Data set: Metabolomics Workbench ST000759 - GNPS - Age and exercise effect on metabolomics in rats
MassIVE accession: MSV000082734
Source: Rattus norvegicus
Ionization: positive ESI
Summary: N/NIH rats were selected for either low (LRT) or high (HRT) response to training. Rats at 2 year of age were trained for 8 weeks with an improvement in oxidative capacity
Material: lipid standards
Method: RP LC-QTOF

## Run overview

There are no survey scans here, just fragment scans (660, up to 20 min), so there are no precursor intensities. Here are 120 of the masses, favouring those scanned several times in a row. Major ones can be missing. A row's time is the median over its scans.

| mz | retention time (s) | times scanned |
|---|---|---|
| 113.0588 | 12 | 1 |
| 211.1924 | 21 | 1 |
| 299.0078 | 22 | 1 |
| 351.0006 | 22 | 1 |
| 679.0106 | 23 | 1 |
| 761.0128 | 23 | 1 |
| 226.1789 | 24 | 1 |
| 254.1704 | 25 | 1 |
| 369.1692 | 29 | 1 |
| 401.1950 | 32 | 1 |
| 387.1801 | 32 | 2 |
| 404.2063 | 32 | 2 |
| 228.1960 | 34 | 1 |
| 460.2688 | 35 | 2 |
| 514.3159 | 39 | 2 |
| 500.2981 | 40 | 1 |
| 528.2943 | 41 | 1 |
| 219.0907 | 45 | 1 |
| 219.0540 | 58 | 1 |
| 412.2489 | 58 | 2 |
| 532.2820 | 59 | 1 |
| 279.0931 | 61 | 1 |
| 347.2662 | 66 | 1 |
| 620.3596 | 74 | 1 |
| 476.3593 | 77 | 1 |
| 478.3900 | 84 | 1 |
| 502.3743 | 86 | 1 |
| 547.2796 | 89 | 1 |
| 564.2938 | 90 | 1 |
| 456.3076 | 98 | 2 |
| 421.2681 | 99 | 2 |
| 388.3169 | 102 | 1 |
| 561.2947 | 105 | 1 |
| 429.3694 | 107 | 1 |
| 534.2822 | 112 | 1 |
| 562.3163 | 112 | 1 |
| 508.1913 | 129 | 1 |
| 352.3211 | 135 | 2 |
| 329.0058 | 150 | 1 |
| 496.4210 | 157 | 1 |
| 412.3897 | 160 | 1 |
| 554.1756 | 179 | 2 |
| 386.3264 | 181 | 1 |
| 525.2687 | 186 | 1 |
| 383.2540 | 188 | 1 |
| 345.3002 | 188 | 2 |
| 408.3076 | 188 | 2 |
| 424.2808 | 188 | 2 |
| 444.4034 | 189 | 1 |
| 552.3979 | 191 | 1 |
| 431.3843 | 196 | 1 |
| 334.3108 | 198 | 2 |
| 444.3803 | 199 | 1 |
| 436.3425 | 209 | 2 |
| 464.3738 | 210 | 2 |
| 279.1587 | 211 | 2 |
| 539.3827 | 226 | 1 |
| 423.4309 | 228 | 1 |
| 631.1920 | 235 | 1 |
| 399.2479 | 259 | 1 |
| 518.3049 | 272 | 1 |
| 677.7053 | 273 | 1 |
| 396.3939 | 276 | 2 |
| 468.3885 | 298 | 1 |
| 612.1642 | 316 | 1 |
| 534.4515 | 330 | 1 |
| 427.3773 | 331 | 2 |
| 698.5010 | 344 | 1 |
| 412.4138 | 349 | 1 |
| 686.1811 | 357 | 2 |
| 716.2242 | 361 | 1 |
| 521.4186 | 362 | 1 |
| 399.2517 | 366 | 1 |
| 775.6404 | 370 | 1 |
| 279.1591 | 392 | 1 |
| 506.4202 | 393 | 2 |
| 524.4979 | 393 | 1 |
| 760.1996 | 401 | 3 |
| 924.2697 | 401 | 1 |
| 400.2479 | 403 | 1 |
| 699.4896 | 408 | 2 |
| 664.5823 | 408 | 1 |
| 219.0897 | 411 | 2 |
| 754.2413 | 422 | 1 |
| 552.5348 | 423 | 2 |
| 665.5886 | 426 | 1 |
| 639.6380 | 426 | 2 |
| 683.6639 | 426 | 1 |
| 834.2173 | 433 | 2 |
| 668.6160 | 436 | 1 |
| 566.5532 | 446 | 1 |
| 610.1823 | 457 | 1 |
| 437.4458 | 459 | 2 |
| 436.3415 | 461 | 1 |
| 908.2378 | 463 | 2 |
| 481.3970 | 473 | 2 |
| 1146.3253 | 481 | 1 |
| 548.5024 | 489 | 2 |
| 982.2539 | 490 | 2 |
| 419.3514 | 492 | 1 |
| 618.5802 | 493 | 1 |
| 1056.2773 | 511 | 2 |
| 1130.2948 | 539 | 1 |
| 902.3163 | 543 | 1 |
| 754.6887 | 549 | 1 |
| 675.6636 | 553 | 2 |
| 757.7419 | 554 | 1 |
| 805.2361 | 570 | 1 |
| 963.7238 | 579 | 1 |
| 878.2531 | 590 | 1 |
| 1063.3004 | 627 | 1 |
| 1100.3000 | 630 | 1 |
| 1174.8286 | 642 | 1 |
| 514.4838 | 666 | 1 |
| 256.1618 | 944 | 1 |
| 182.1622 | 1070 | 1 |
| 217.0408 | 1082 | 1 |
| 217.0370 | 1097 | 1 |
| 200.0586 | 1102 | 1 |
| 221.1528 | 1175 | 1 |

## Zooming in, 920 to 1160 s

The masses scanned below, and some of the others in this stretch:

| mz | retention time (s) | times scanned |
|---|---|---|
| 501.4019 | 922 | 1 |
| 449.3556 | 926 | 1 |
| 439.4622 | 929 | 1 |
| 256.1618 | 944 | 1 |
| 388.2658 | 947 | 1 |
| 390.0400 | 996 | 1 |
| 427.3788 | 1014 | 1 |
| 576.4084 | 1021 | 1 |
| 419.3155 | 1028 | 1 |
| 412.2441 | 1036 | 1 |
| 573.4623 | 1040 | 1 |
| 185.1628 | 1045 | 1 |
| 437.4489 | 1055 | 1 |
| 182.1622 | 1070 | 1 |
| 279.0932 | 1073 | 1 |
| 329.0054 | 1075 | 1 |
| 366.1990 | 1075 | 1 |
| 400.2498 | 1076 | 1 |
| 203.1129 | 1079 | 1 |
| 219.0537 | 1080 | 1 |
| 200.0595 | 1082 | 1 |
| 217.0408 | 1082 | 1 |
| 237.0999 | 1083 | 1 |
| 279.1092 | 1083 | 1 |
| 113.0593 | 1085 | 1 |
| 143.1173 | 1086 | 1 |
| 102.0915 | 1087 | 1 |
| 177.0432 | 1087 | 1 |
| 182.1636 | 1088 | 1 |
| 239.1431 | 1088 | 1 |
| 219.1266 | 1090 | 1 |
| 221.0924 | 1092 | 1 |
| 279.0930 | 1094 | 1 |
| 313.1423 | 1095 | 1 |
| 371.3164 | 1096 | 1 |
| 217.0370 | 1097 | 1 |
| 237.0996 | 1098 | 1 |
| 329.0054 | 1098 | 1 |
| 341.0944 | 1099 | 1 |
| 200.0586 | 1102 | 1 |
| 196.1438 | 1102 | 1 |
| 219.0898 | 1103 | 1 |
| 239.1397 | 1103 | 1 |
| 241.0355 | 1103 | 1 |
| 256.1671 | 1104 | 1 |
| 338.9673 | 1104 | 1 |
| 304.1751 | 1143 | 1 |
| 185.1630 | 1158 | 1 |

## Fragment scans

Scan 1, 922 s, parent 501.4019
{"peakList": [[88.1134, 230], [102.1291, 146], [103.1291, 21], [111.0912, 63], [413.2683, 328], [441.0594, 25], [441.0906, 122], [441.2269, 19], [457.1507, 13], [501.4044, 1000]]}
Low-mass fragments fit 102.1291 C6H16N+, 88.1134 C5H14N+. No confident formula. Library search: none.

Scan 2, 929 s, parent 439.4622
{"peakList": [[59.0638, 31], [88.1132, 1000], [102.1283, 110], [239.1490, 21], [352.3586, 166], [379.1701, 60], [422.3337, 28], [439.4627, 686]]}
Low-mass fragments fit 102.1283 C6H16N+, 88.1132 C5H14N+. Formula candidates: C28H59N2O+, score 0.48. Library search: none.

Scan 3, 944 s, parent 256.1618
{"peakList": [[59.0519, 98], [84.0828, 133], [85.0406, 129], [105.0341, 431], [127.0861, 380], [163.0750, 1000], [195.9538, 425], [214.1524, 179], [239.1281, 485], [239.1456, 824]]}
Tentative composition C12H22N3O3+. Confidence 0.87.
Annotated peaks:
163.0750 C10H11O2+
127.0861 C6H11N2O+
105.0341 C7H5O+
85.0406 C3H5N2O+
84.0828 C5H10N+

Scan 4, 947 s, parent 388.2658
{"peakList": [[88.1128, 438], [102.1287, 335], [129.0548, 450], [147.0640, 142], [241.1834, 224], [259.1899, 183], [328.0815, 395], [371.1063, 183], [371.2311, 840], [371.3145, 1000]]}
Low-mass fragments fit 102.1287 C6H16N+, 88.1128 C5H14N+. No confident formula. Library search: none.

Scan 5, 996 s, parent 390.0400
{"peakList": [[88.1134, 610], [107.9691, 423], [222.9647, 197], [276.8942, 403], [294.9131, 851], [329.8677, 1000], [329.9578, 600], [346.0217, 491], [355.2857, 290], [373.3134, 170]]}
Low-mass fragments fit 88.1134 C5H14N+. No confident formula. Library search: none.

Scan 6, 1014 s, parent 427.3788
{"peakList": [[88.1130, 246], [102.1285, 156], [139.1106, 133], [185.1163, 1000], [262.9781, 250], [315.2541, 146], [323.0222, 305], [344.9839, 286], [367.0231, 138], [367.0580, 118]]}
Ion formula C26H51O4+; adduct and structure open. A better scan would help confirm this.

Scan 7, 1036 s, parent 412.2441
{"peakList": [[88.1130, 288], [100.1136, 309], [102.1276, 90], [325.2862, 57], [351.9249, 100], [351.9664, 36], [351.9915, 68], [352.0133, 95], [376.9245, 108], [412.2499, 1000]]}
Low-mass fragments fit 102.1276 C6H16N+, 100.1136 C6H14N+, 88.1130 C5H14N+. No confident formula. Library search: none.

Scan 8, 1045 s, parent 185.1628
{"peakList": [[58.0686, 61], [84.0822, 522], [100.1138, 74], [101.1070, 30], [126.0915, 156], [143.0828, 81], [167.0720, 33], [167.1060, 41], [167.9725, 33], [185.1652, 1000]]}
Tentative composition C10H21N2O+. Confidence 0.89.
Annotated peaks:
185.1652 C10H21N2O+ precursor
126.0915 C7H12NO+ (C3H9N lost)
101.1070 C5H13N2+ (C5H8O lost)
100.1138 C6H14N+ (C4H7NO lost)
84.0822 C5H10N+

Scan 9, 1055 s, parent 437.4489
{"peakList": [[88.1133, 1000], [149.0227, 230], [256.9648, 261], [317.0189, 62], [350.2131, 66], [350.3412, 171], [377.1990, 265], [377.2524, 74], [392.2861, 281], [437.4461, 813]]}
Low-mass fragments fit 88.1133 C5H14N+. No confident formula. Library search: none.

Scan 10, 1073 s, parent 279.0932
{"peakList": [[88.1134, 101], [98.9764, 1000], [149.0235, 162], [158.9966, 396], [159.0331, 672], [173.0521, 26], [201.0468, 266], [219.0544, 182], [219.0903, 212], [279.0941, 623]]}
Reads as metal adduct ion. Confidence 0.62.

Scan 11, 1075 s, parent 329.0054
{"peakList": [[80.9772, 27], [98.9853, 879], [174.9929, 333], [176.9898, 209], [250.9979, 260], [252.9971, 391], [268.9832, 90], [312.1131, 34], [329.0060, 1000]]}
Losses from the precursor: C2H4O2 to 268.9832. Formula candidates: C12H10O9P+, score 0.66. Under C12H10O9P+: fragment formulas: 268.9832 C10H6O7P+, 98.9853 H4O4P+. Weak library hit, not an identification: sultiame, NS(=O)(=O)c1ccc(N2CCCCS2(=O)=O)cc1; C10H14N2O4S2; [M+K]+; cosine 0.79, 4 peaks.

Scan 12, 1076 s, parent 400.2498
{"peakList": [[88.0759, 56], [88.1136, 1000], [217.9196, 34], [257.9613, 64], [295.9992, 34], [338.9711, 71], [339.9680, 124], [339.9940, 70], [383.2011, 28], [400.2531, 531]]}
Low-mass fragments fit 88.1136 C5H14N+, 88.0759 C4H10NO+. No confident formula. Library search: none.

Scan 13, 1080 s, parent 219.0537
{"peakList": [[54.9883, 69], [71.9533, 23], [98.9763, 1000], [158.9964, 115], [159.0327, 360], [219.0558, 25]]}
Reads as metal adduct ion. Confidence 0.60.

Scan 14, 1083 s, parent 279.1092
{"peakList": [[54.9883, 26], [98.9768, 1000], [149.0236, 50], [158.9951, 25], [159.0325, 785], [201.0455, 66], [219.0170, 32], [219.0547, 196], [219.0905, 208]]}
Reads as metal adduct ion. Confidence 0.79.

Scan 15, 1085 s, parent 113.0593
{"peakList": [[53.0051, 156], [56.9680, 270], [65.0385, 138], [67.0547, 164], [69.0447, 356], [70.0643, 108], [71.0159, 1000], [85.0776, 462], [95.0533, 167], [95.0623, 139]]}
Losses from the precursor: CH2O2 to 67.0547. Low-mass fragments fit 69.0447 C3H5N2+. No confident formula. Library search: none.

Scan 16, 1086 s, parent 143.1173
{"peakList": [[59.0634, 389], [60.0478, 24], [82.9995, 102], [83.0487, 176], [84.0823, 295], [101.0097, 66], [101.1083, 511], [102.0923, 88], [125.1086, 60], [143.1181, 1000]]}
C7H15N2O+; most likely C7H14N2O as [M+H]+. No structure assigned. Confidence 0.81.
Annotated peaks:
143.1181 C7H15N2O+ precursor
125.1086 C7H13N2+ (H2O lost)
102.0923 C5H12NO+ (C2H3N lost)
101.1083 C5H13N2+ (C2H2O lost)
84.0823 C5H10N+ (C2H5NO lost)
83.0487 C5H7O+ (C2H8N2 lost)

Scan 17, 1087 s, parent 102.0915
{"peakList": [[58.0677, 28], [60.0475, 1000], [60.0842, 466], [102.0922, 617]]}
Tentative composition C5H12NO+.

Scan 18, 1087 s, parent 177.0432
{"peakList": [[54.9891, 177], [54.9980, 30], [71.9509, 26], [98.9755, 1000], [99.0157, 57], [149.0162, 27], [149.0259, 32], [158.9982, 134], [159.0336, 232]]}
Reads as metal adduct ion. Confidence 0.84.

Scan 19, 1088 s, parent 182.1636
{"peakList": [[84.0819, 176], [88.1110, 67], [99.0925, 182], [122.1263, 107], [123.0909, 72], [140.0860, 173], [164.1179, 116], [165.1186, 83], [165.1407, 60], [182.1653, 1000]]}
C10H20N3+; most likely C10H19N3 as [M+H]+. No structure assigned.

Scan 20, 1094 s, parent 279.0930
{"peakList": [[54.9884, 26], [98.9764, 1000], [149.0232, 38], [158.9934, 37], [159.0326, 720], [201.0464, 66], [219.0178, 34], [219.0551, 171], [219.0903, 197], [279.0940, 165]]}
Reads as metal adduct ion. Confidence 0.62.

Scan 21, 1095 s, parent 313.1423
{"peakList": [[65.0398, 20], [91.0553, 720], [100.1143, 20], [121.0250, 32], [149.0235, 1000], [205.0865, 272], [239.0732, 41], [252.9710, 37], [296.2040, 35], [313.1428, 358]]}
[M+H]+ of C19H20O4; probably Benzyl butyl phthalate, CCCCOC(=O)c1ccccc1C(=O)OCc1ccccc1 or a near isomer. Confidence 0.81. Likely class: Benzene and substituted derivatives.
Annotated peaks:
313.1428 C19H21O4+ precursor
239.0732 C15H11O3+ (C4H10O lost)
205.0865 C12H13O3+
149.0235 C8H5O3+
91.0553 C7H7+
Structure candidates for C19H20O4 [M+H]+, most likely first:
Benzyl butyl phthalate, CCCCOC(=O)c1ccccc1C(=O)OCc1ccccc1 (0.45)
other (0.55)

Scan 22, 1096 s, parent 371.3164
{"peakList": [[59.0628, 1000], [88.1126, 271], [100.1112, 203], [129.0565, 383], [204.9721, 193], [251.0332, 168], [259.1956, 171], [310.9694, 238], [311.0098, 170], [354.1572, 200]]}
Low-mass fragments fit 100.1112 C6H14N+, 88.1126 C5H14N+. No confident formula. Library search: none.

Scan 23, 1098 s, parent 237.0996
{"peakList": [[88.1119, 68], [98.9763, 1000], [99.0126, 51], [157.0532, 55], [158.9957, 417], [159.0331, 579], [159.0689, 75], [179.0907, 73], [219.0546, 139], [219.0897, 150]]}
Reads as metal adduct ion. Confidence 0.64.

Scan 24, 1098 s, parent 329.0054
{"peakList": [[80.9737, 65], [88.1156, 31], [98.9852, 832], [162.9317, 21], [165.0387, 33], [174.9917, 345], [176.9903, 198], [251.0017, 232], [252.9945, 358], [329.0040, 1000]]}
Tentative composition C9H19Cl3O4P+. What was isolated is the M+2 isotope of that ion.

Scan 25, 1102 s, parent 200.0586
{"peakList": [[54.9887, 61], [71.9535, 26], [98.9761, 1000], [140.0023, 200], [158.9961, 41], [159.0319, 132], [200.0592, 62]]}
Probably not a sample metabolite as such: calcium adduct ion, CaC7H14NO3+. Confidence 0.58.

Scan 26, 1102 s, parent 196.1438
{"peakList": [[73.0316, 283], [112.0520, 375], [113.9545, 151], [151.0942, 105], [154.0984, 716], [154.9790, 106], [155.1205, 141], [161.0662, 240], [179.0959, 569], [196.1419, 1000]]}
Losses from the precursor: C3H6 to 154.0984. No confident formula. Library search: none.

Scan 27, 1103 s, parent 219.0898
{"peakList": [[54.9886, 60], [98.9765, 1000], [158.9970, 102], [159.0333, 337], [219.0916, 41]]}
Reads as metal adduct ion. Confidence 0.71.

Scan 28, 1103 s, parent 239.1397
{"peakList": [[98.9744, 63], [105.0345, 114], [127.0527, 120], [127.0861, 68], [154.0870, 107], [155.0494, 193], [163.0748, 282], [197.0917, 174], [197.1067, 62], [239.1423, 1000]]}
Losses from the precursor: C3H6 to 197.0917. Formula candidates: C12H19N2O3+, score 0.17. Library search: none.

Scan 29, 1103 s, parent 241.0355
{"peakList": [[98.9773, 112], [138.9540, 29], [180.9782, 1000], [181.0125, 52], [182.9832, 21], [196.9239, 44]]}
Formula candidates: C8H9ClF3N2O+, score 0.50; C6H8F3N4OS+, score 0.50. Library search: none.

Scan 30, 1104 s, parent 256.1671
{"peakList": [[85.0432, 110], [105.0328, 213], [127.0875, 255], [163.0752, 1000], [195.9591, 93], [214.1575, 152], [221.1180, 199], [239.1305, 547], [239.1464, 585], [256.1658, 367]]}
Tentative composition C12H22N3O3+. A better scan would help confirm this.

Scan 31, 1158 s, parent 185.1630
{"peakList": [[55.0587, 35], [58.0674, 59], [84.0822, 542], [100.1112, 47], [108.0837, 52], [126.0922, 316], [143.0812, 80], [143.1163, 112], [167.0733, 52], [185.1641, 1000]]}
Tentative composition C10H21N2O+. Confidence 0.89.
Annotated peaks:
185.1641 C10H21N2O+ precursor
143.1163 C7H15N2O+ (C3H6 lost)
126.0922 C7H12NO+ (C3H9N lost)
100.1112 C6H14N+ (C4H7NO lost)
84.0822 C5H10N+

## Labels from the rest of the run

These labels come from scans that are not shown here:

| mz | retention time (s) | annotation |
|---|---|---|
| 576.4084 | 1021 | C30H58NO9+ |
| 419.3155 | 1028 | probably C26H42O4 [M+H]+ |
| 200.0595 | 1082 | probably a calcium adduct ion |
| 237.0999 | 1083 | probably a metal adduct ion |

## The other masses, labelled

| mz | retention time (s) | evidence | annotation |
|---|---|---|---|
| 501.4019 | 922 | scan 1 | unknown |
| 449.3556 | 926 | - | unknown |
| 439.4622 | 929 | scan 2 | unknown |
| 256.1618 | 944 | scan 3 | tentatively C12H22N3O3+ |
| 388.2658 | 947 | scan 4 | unknown |
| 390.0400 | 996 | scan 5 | unknown |
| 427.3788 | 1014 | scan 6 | probably C26H51O4+ |
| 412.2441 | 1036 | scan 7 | unknown |
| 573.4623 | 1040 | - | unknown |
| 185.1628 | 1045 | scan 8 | tentatively C10H21N2O+ |
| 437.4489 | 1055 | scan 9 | unknown |
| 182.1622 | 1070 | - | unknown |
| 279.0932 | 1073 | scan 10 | probably a metal adduct ion |
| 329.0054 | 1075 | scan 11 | unknown |
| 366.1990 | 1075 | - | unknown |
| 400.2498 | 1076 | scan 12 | unknown |
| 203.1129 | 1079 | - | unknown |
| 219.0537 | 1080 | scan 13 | probably a metal adduct ion |
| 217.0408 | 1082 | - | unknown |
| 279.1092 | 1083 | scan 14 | probably a metal adduct ion |
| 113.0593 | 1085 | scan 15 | unknown |
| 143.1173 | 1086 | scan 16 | probably C7H14N2O [M+H]+ |
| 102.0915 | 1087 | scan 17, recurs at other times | tentatively C5H12NO+ (perhaps background, or a peak's tail) |
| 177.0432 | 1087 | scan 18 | probably a metal adduct ion |
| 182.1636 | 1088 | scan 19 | probably C10H19N3 [M+H]+ |
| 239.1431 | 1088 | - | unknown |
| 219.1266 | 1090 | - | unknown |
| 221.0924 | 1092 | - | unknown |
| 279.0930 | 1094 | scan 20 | probably a metal adduct ion |
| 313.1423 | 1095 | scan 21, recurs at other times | likely Benzyl butyl phthalate or an isomer, C19H20O4 [M+H]+, usually a lab contaminant (perhaps background, or a peak's tail) |
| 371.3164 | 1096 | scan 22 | unknown |
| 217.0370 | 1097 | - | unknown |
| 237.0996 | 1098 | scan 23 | probably a metal adduct ion |
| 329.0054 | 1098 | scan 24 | perhaps an isotope peak of C9H19Cl3O4P+ |
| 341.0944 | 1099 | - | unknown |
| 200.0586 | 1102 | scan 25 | probably a calcium adduct ion |
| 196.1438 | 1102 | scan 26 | unknown |
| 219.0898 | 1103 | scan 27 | probably a metal adduct ion |
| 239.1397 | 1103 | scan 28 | unknown |
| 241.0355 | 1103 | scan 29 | unknown |
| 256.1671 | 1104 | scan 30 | tentatively C12H22N3O3+ |
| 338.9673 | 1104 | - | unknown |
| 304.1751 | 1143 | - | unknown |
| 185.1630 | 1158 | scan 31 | tentatively C10H21N2O+ |